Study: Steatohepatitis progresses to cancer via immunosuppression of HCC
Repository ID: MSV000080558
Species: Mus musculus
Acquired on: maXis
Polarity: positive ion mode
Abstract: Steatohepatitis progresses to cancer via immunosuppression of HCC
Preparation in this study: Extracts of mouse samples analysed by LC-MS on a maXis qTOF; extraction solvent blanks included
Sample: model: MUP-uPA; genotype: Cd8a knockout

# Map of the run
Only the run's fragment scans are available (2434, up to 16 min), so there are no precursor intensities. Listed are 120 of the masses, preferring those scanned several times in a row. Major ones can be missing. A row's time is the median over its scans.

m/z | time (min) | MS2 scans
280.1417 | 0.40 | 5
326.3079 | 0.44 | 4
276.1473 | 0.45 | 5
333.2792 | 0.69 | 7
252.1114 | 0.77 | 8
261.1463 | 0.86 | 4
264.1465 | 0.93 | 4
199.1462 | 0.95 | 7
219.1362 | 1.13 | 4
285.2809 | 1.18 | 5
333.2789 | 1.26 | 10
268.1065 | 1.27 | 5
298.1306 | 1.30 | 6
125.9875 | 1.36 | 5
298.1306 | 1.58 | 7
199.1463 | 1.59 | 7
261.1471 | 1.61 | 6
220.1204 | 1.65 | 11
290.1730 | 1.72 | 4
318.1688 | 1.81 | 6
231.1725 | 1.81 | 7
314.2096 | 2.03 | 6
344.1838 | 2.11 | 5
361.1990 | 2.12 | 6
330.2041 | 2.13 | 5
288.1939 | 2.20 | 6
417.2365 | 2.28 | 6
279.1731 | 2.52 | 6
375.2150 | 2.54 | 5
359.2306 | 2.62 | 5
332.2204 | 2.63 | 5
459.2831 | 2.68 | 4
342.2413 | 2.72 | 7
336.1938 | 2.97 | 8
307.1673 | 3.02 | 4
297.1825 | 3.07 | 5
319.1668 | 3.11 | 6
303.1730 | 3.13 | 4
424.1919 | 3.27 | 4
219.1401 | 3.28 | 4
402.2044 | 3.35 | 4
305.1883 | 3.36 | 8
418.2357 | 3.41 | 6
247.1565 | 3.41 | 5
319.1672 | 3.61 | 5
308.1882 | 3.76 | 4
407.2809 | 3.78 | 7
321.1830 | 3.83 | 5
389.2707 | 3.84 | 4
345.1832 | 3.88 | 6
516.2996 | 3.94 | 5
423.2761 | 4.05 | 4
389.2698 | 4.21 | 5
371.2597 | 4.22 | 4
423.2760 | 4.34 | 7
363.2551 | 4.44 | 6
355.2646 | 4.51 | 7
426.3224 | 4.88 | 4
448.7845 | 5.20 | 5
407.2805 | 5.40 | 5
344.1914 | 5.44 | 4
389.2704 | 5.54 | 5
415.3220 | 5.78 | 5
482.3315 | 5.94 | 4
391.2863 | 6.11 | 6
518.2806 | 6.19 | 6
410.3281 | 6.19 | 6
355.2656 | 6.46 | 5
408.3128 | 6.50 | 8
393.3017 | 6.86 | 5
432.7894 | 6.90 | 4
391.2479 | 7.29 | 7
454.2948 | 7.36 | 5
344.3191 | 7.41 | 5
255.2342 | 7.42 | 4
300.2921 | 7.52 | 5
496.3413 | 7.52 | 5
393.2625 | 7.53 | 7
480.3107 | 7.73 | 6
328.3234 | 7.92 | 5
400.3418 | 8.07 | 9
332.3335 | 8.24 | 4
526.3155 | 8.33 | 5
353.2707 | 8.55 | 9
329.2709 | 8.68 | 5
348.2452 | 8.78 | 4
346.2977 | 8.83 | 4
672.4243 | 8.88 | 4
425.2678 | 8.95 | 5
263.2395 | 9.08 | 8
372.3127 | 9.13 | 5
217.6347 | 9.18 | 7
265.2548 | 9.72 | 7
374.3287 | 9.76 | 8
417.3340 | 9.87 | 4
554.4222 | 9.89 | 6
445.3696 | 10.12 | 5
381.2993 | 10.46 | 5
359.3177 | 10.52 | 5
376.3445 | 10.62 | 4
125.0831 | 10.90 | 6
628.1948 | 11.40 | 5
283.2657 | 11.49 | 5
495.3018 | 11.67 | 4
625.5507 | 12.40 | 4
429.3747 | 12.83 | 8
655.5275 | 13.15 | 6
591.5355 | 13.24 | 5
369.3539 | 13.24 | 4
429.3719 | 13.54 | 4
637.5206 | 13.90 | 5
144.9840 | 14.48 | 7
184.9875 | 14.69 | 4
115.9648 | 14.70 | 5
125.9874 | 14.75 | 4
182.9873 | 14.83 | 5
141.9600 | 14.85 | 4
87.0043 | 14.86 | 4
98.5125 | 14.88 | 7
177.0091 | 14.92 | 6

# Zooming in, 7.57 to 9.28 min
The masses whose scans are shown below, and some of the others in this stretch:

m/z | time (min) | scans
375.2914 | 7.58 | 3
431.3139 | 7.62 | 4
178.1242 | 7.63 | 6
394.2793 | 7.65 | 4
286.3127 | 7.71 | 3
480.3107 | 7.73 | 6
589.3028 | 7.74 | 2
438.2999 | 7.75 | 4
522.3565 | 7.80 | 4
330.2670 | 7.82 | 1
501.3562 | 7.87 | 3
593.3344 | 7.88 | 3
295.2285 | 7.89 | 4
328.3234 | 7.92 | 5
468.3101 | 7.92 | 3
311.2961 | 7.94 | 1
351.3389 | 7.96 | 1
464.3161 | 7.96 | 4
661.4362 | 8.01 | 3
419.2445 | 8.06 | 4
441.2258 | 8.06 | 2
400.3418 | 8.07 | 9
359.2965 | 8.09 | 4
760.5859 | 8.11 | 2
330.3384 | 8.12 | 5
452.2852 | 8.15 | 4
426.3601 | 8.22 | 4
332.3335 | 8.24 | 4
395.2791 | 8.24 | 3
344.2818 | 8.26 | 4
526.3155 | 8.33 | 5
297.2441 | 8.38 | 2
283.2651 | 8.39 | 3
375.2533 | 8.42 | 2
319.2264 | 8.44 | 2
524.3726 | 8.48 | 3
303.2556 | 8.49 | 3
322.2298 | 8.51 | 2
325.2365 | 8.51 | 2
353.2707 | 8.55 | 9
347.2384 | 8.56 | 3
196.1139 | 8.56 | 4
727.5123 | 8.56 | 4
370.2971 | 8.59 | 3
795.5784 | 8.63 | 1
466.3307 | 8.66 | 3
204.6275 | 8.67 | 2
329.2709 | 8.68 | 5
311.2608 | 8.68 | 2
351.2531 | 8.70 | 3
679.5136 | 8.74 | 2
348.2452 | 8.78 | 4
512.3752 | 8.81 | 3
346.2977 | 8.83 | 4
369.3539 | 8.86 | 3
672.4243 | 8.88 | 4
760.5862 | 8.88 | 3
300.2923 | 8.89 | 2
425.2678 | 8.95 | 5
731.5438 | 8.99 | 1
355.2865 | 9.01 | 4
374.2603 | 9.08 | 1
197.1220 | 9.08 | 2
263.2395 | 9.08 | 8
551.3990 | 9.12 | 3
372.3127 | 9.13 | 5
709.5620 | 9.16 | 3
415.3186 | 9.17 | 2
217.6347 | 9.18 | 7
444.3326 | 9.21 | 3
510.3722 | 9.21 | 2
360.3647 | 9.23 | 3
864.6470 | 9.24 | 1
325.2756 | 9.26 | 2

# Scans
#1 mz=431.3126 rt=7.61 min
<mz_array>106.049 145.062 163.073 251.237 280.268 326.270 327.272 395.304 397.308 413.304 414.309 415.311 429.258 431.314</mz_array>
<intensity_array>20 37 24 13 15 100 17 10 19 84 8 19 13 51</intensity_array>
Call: Ion C22H43N2O6+, likely [M+H]+ of C22H42N2O6; structure open. Class: Carboxylic acids and derivatives.
Structure candidates for C22H42N2O6 [M+H]+, most likely first:
- 46% N-3-hydroxy-13-methyl-hexadecanoyl glycyl-serine, CC(C)CCCCCCCCCCCC(O)CC(=O)NCC(=O)NC(CO)C(=O)O
- 4% CCCCCCCCCCCCCCC(O)CC(=O)NCC(=O)NC(CO)C(=O)O (in silico)
- 50% other
Peak assignments:
- 106.049: C3H8NO3+
- 145.062: C5H9N2O3+
- 163.073: C5H11N2O4+
- 251.237: C17H31O+
- 280.268: C18H34NO+
- 326.270: C19H36NO3+
- 413.304: C22H41N2O5+
- 431.314: precursor

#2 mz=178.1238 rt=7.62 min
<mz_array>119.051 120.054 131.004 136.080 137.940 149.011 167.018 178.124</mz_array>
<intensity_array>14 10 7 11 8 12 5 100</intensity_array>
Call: The ion is C11H16NO+. A better scan would help confirm this.

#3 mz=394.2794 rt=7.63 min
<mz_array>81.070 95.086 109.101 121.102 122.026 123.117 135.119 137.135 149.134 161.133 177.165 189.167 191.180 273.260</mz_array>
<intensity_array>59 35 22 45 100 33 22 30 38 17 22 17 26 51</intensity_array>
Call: [M+H]+ of C23H39NO2S; best candidate, uncertain: S-geranylgeranyl-cysteine, CC(C)=CCCC(C)=CCCC(C)=CCCC(C)=CCSCC(N)C(=O)O. Class: Prenol lipids.
Structure candidates for C23H39NO2S [M+H]+, most likely first:
- 55% S-geranylgeranyl-cysteine, CC(C)=CCCC(C)=CCCC(C)=CCCC(C)=CCSCC(N)C(=O)O
- 6% CC(C)=CCCC(C)=CCC(C=C(C)CCC=C(C)C)SCC(N)C(=O)O
- 5% CC(C)=CCCC(C)=CCCC(C)=CCCC(C)=CCNC(CS)C(=O)O
- 3% CC(C)=CCCC(C)=CCCC(C)=CCCC(C)=CCOC(=O)C(N)CS
- 31% other
Peak assignments:
- 81.070: C6H9+
- 95.086: C7H11+
- 109.101: C8H13+
- 121.102: C9H13+
- 122.026: C3H8NO2S+
- 123.117: C9H15+
- 135.119: C10H15+
- 137.135: C10H17+
- 149.134: C11H17+
- 161.133: C12H17+
- 177.165: C13H21+
- 191.180: C14H23+

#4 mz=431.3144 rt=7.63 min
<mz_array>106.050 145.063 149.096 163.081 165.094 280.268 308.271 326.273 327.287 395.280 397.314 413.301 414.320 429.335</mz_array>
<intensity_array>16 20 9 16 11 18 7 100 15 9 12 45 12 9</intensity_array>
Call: Best ion formula, uncertain: C22H43N2O6+. A better scan would help confirm this.
Peak assignments:
- 106.050: C3H8NO3+
- 145.063: C5H9N2O3+
- 149.096: C10H13O+
- 165.094: C10H13O2+
- 280.268: C18H34NO+
- 326.273: C19H36NO3+
- 413.301: C22H41N2O5+

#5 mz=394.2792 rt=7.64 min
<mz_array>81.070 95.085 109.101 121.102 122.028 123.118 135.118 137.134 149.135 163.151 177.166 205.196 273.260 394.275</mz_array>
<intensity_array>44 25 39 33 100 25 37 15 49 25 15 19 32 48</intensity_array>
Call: [M+H]+ of C23H39NO2S; best candidate, uncertain: S-geranylgeranyl-cysteine, CC(C)=CCCC(C)=CCCC(C)=CCCC(C)=CCSCC(N)C(=O)O. Class: Prenol lipids.
Structure candidates for C23H39NO2S [M+H]+, most likely first:
- 56% S-geranylgeranyl-cysteine, CC(C)=CCCC(C)=CCCC(C)=CCCC(C)=CCSCC(N)C(=O)O
- 6% CC(C)=CCCC(C)=CCC(C=C(C)CCC=C(C)C)SCC(N)C(=O)O
- 5% CC(C)=CCCC(C)=CCCC(C)=CCCC(C)=CCNC(CS)C(=O)O
- 3% CC(C)=CCCC(C)=CCCC(C)=CCCC(C)=CCOC(=O)C(N)CS
- 30% other
Peak assignments:
- 81.070: C6H9+
- 95.085: C7H11+
- 109.101: C8H13+
- 121.102: C9H13+
- 122.028: C3H8NO2S+
- 123.118: C9H15+
- 135.118: C10H15+
- 137.134: C10H17+
- 149.135: C11H17+
- 163.151: C12H19+
- 177.166: C13H21+
- 205.196: C15H25+

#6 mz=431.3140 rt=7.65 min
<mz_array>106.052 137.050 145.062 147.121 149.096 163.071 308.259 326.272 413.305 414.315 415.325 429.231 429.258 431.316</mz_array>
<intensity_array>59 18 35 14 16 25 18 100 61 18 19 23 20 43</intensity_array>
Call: Best ion formula, uncertain: C22H43N2O6+.
Peak assignments:
- 106.052: C3H8NO3+
- 145.062: C5H9N2O3+
- 149.096: C10H13O+
- 163.071: C5H11N2O4+
- 308.259: C19H34NO2+
- 326.272: C19H36NO3+
- 413.305: C22H41N2O5+
- 431.316: precursor

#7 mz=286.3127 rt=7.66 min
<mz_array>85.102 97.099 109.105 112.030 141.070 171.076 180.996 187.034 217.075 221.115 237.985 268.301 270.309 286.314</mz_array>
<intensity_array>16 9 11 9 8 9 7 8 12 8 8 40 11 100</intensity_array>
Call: Ion C18H40NO+, likely [M+H]+ of C18H39NO; structure open.

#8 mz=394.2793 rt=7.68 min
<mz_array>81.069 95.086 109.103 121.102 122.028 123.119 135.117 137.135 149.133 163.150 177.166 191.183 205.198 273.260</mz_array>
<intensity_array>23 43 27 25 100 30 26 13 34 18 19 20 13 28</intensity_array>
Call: [M+H]+ of C23H39NO2S; best candidate, uncertain: S-geranylgeranyl-cysteine, CC(C)=CCCC(C)=CCCC(C)=CCCC(C)=CCSCC(N)C(=O)O. Class: Prenol lipids.
Structure candidates for C23H39NO2S [M+H]+, most likely first:
- 56% S-geranylgeranyl-cysteine, CC(C)=CCCC(C)=CCCC(C)=CCCC(C)=CCSCC(N)C(=O)O
- 6% CC(C)=CCCC(C)=CCC(C=C(C)CCC=C(C)C)SCC(N)C(=O)O
- 5% CC(C)=CCCC(C)=CCCC(C)=CCCC(C)=CCNC(CS)C(=O)O
- 3% CC(C)=CCCC(C)=CCCC(C)=CCCC(C)=CCOC(=O)C(N)CS
- 30% other
Peak assignments:
- 81.069: C6H9+
- 95.086: C7H11+
- 109.103: C8H13+
- 121.102: C9H13+
- 122.028: C3H8NO2S+
- 123.119: C9H15+
- 135.117: C10H15+
- 137.135: C10H17+
- 149.133: C11H17+
- 163.150: C12H19+
- 177.166: C13H21+
- 191.183: C14H23+
- 205.198: C15H25+

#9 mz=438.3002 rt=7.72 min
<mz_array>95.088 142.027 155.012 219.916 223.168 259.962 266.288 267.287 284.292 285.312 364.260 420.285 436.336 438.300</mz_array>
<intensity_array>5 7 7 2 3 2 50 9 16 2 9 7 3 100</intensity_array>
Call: A weak lead: LPE O-16:1, C21H44NO6P, [M+H]+.
Peak assignments:
- 95.088: C7H11+
- 142.027: C2H9NO4P+
- 266.288: C18H36N+
- 364.260: C18H39NO4P+
- 420.285: C21H43NO5P+
- 438.300: precursor

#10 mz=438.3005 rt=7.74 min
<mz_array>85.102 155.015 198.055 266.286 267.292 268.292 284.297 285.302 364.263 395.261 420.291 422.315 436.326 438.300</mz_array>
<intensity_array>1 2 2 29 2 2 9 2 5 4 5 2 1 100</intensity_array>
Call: Ion C21H45NO6P+, likely [M+H]+ of C21H44NO6P; structure open. Class: Glycerophospholipids.
Peak assignments:
- 85.102: C6H13+
- 266.286: C18H36N+
- 284.297: C18H38NO+
- 364.263: C18H39NO4P+
- 395.261: C19H40O6P+
- 420.291: C21H43NO5P+
- 438.300: precursor

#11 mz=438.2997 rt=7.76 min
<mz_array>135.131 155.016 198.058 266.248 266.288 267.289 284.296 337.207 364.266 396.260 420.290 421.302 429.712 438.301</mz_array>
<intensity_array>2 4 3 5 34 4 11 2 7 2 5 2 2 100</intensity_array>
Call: A weak lead: LPE O-16:1, C21H44NO6P, [M+H]+.
Peak assignments:
- 266.248: C17H32NO+
- 266.288: C18H36N+
- 284.296: C18H38NO+
- 364.266: C18H39NO4P+
- 420.290: C21H43NO5P+
- 438.301: precursor

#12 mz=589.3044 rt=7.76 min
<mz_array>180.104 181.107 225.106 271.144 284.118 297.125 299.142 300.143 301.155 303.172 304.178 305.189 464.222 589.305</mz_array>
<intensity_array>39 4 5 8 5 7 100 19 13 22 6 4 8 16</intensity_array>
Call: [M+H]+ of C33H40N4O6; a weak lead is C=CC1=C(C)C(Cc2[nH]c(Cc3[nH]c(C=C4NC(=O)C(C)=C4CC)c(C)c3CCC(=O)O)c(CCC(=O)O)c2C)NC1=O or something close to it. Class: Tetrapyrroles and derivatives.
Peak assignments:
- 180.104: C10H14NO2+
- 225.106: C14H13N2O+
- 303.172: C17H23N2O3+

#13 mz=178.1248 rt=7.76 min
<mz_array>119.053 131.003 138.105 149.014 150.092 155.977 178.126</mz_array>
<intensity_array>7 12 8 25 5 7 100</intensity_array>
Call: Best ion formula, uncertain: C11H16NO+. A better scan would help confirm this.

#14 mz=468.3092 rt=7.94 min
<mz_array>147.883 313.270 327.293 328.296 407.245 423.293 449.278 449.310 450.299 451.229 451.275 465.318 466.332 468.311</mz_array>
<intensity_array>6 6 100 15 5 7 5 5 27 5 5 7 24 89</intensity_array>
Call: [M+H]+ of LPE 17:0, C22H46NO7P (rule-based lipid annotation).
Peak assignments:
- 327.293: C20H39O3+
- 423.293: C21H44O6P+
- 450.299: C22H45NO6P+
- 468.311: precursor

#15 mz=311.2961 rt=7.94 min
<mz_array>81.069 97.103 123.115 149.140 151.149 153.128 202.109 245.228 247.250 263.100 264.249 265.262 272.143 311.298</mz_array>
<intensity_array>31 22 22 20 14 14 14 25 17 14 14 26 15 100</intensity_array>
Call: Best ion formula, uncertain: C20H39O2+.

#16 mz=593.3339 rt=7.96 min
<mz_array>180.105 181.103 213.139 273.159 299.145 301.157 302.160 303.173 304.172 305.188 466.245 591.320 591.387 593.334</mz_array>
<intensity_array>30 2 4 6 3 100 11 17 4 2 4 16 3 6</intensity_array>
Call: Ion C33H45N4O6+, likely [M+H]+ of C33H44N4O6; structure open. Class: Tetrapyrroles and derivatives.
Structure candidates for C33H44N4O6 [M+H]+, most likely first:
- 45% Urobilinogen, CCC1=C(C)C(Cc2[nH]c(Cc3[nH]c(CC4NC(=O)C(C)=C4CC)c(C)c3CCC(=O)O)c(CCC(=O)O)c2C)NC1=O
- 55% other
Peak assignments:
- 180.105: C10H14NO2+
- 213.139: C14H17N2+
- 301.157: C17H21N2O3+
- 303.173: C17H23N2O3+
- 304.172: C21H22NO+
- 593.334: precursor

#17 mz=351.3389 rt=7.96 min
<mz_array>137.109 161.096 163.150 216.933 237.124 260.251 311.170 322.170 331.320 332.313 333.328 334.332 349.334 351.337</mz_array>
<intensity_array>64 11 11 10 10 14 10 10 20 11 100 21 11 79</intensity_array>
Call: Best ion formula, uncertain: C22H43N2O+.
Peak assignments:
- 137.109: C8H13N2+
- 161.096: C11H13O+
- 163.150: C12H19+
- 333.328: C22H41N2+
- 351.337: precursor

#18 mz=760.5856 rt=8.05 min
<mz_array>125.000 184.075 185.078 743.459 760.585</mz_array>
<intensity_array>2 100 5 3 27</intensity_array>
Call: PC 34:1, C42H82NO8P, [M+H]+; phosphatidylcholine by its class-specific fragments.

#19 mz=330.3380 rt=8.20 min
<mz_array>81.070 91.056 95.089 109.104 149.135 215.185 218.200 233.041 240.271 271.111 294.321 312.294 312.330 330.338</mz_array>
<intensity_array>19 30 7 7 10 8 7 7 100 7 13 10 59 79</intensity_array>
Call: The ion is C20H44NO2+.
Peak assignments:
- 81.070: C6H9+
- 109.104: C8H13+
- 149.135: C11H17+
- 240.271: C16H34N+
- 312.330: C20H42NO+
- 330.338: precursor

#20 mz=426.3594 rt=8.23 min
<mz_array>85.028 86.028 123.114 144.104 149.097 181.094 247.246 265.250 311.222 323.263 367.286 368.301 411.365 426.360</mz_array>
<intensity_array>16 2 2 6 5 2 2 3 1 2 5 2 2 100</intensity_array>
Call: Level 3: CAR 18:1 | C25H47NO4 | [M+H]+.
Peak assignments:
- 85.028: C4H5O2+
- 144.104: C7H14NO2+
- 149.097: C10H13O+
- 247.246: C18H31+
- 311.222: C18H31O4+
- 323.263: C20H35O3+
- 367.286: C22H39O4+
- 426.360: precursor

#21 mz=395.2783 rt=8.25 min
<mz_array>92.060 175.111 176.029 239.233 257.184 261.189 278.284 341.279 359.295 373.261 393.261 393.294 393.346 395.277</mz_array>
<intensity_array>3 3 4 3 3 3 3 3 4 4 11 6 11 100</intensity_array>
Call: Not annotated.

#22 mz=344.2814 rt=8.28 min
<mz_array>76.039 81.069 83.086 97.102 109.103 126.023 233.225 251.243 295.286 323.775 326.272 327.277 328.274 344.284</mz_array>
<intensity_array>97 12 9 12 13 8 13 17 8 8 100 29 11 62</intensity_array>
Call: The ion is C19H38NO4+. Class: Carboxylic acids and derivatives.
Peak assignments:
- 76.039: C2H6NO2+
- 81.069: C6H9+
- 83.086: C6H11+
- 97.102: C7H13+
- 109.103: C8H13+
- 326.272: C19H36NO3+
- 344.284: precursor

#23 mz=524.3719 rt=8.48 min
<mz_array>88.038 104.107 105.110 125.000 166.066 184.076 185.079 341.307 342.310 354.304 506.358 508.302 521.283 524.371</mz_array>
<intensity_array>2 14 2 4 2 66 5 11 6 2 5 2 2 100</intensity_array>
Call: Lipid: LPC 18:0 (C26H54NO7P, [M+H]+).
Peak assignments:
- 104.107: C5H14NO+
- 125.000: C2H6O4P+
- 341.307: C21H41O3+
- 506.358: C26H53NO6P+
- 524.371: precursor

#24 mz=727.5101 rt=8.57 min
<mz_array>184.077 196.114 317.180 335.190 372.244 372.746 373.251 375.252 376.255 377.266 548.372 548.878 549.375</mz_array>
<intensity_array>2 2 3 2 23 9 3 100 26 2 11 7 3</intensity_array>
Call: The ion is C42H72NaO8+.

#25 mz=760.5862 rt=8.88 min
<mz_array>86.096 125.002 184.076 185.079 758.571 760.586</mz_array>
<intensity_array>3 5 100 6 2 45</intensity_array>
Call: Lipid: PC 34:1 (C42H82NO8P, [M+H]+). Sum composition; the individual chains are not resolved.
Peak assignments:
- 125.002: C2H6O4P+
- 760.586: precursor

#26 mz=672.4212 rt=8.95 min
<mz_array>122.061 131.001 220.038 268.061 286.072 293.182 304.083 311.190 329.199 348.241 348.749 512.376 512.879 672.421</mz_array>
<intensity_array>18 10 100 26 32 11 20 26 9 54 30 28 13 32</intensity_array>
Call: Tentative formulas, best first: C35H64NO7P2+ 0.15.

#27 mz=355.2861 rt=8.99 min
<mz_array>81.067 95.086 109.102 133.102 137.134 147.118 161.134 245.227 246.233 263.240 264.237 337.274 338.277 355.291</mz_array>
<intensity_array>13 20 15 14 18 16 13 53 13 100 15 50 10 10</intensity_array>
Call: MG 18:2, C21H38O4, [M+H]+ (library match). Double-bond position and branching are not determined. Compound class: monoacylglycerol.
Peak assignments:
- 95.086: C7H11+
- 109.102: C8H13+
- 133.102: C10H13+
- 137.134: C10H17+
- 147.118: C11H15+
- 161.134: C12H17+
- 245.227: C18H29+
- 263.240: C18H31O+
- 337.274: C21H37O3+
- 355.291: precursor

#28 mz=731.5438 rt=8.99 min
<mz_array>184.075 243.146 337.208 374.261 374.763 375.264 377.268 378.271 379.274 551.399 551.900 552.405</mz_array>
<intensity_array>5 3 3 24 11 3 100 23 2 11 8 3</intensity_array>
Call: Appears at about the same time as scan 27, and together they fit one molecule, C21H38O4, as [M+H]+ there and [2M+Na]+ here. So this ion is probably C42H76NaO8+.

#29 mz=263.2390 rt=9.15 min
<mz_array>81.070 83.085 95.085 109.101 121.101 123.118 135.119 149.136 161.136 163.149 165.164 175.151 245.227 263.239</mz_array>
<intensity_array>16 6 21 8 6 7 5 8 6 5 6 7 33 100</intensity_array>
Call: The ion is C18H31O+. Class: Fatty Acyls.
Peak assignments:
- 81.070: C6H9+
- 83.085: C6H11+
- 95.085: C7H11+
- 109.101: C8H13+
- 121.101: C9H13+
- 123.118: C9H15+
- 135.119: C10H15+
- 163.149: C12H19+
- 165.164: C12H21+
- 175.151: C13H19+
- 245.227: C18H29+
- 263.239: precursor

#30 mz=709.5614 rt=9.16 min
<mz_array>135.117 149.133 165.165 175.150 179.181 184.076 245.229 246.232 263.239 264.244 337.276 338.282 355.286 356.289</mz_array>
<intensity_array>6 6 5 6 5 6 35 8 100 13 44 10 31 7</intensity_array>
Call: The ion is C42H77O8+.
Peak assignments:
- 135.117: C10H15+
- 149.133: C11H17+
- 165.165: C12H21+
- 175.150: C13H19+
- 179.181: C13H23+
- 245.229: C18H29+
- 263.239: C18H31O+
- 337.276: C21H37O3+
- 355.286: C21H39O4+

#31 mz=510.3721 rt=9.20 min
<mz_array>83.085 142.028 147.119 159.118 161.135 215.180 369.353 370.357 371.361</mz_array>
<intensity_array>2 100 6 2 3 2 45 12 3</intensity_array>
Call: [M+H]+ of C29H52NO4P; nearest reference CC(C)CCCC(C)C1CCC2C3CC=C4CC(OP(=O)(O)OCCN)CCC4(C)C3CCC12C, or a close isomer.
Peak assignments:
- 83.085: C6H11+
- 142.028: C2H9NO4P+
- 147.119: C11H15+
- 159.118: C12H15+
- 161.135: C12H17+
- 215.180: C16H23+
- 369.353: C27H45+

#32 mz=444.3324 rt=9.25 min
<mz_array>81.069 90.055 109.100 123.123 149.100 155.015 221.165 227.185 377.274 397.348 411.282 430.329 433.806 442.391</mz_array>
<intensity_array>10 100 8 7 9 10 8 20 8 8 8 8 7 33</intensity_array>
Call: Best ion formula, uncertain: C24H46NO6+. A better scan would help confirm this.
Peak assignments:
- 81.069: C6H9+
- 90.055: C3H8NO2+
- 109.100: C8H13+
- 377.274: C23H37O4+

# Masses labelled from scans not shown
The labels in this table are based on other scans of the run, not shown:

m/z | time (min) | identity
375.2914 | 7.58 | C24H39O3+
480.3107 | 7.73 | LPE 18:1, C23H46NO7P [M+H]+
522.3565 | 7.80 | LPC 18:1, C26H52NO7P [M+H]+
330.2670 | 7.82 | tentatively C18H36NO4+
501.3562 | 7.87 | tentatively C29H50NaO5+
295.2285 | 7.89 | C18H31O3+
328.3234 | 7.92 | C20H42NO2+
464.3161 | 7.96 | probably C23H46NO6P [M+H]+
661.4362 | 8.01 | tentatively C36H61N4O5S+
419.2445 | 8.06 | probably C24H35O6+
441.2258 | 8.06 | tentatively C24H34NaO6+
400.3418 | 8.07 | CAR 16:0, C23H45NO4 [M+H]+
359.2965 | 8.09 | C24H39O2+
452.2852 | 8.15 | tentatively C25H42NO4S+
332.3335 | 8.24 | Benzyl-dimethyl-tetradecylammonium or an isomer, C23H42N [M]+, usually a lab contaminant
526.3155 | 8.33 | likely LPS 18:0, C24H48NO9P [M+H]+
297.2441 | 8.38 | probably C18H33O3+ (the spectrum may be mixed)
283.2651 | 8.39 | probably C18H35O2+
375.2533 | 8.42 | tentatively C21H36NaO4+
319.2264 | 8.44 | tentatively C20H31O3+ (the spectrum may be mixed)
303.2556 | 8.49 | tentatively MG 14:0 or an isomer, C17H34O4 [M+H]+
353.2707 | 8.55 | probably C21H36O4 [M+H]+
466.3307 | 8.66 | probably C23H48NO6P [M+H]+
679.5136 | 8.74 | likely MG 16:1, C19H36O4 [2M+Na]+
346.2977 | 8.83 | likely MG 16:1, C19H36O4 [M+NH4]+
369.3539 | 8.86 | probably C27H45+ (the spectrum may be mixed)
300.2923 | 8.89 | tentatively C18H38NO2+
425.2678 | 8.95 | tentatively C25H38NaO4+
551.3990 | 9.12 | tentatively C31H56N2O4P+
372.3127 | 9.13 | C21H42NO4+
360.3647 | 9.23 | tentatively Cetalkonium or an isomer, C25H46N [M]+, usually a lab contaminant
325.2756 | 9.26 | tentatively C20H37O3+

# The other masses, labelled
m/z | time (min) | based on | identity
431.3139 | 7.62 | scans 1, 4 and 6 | probably C22H42N2O6 [M+H]+
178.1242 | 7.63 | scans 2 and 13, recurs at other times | probably C11H16NO+ (perhaps background, or a peak's tail)
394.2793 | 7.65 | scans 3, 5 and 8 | tentatively S-geranylgeranyl-cysteine, C23H39NO2S [M+H]+
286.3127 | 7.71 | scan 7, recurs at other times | probably C18H39NO [M+H]+ (perhaps background, or a peak's tail)
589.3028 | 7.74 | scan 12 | tentatively C=CC1=C(C)C(Cc2[nH]c(Cc3[nH]c(C=C4NC(=O)C(C)=C4CC)c(C)c3CCC(=O)O)c(CCC(=O)O)c2C)NC1=O or an isomer, C33H40N4O6 [M+H]+
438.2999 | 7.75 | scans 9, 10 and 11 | tentatively LPE O-16:1, C21H44NO6P [M+H]+
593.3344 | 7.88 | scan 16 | probably C33H44N4O6 [M+H]+
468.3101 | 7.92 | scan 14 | LPE 17:0, C22H46NO7P [M+H]+
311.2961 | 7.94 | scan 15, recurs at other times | tentatively C20H39O2+ (perhaps background, or a peak's tail)
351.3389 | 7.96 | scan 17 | tentatively C22H43N2O+
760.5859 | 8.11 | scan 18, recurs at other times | PC 34:1, C42H82NO8P [M+H]+ (perhaps background, or a peak's tail)
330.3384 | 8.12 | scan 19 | C20H44NO2+
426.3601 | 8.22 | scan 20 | CAR 18:1, C25H47NO4 [M+H]+
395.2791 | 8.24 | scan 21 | not assigned
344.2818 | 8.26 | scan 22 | C19H38NO4+
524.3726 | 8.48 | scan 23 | LPC 18:0, C26H54NO7P [M+H]+
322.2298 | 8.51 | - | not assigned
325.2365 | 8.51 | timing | probably [M+Na]+ of the molecule that gives 303.2556 (tentatively MG 14:0 or an isomer)
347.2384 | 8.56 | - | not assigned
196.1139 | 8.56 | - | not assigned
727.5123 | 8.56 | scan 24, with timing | probably [2M+Na]+ of the molecule that gives 353.2707 (C21H36O4)
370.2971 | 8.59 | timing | probably [M+NH4]+ of the molecule that gives 353.2707 (C21H36O4)
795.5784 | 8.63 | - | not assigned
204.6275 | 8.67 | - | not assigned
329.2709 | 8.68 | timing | probably [M+H]+ of the molecule that gives 679.5136 (likely MG 16:1)
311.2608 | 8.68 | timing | probably [M+H-H2O]+ of the molecule that gives 679.5136 (likely MG 16:1)
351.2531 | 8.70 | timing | probably [M+Na]+ of the molecule that gives 679.5136 (likely MG 16:1)
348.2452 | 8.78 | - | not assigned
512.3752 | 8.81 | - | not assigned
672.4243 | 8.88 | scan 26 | not assigned
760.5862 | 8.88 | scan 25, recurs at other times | PC 34:1, C42H82NO8P [M+H]+ (perhaps background, or a peak's tail)
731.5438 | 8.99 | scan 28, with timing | probably [2M+Na]+ of the molecule that gives 355.2865 (putatively MG 18:2)
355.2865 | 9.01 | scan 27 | putatively MG 18:2, C21H38O4 [M+H]+
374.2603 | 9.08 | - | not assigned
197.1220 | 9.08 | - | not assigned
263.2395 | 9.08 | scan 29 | C18H31O+
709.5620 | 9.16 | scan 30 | C42H77O8+
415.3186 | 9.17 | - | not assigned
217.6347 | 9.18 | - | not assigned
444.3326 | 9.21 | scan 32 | tentatively C24H46NO6+
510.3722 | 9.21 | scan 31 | tentatively CC(C)CCCC(C)C1CCC2C3CC=C4CC(OP(=O)(O)OCCN)CCC4(C)C3CCC12C or an isomer, C29H52NO4P [M+H]+
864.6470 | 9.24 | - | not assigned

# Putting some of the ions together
- At 8.49 min, 2 masses probably come from one molecule, tentatively MG 14:0 or an isomer (C17H34O4): 303.2556 [M+H]+ and 325.2365 [M+Na]+.
- At 8.55 min, 3 masses probably come from one molecule, C21H36O4: 353.2707 [M+H]+, 370.2971 [M+NH4]+ and 727.5123 [2M+Na]+.
- At 8.74 min, 4 masses probably come from one molecule, likely MG 16:1 (C19H36O4): 679.5136 [2M+Na]+, 329.2709 [M+H]+, 351.2531 [M+Na]+ and 311.2608 [M+H-H2O]+.
- At 9.01 min, 2 masses probably come from one molecule, putatively MG 18:2 (C21H38O4): 355.2865 [M+H]+ and 731.5438 [2M+Na]+.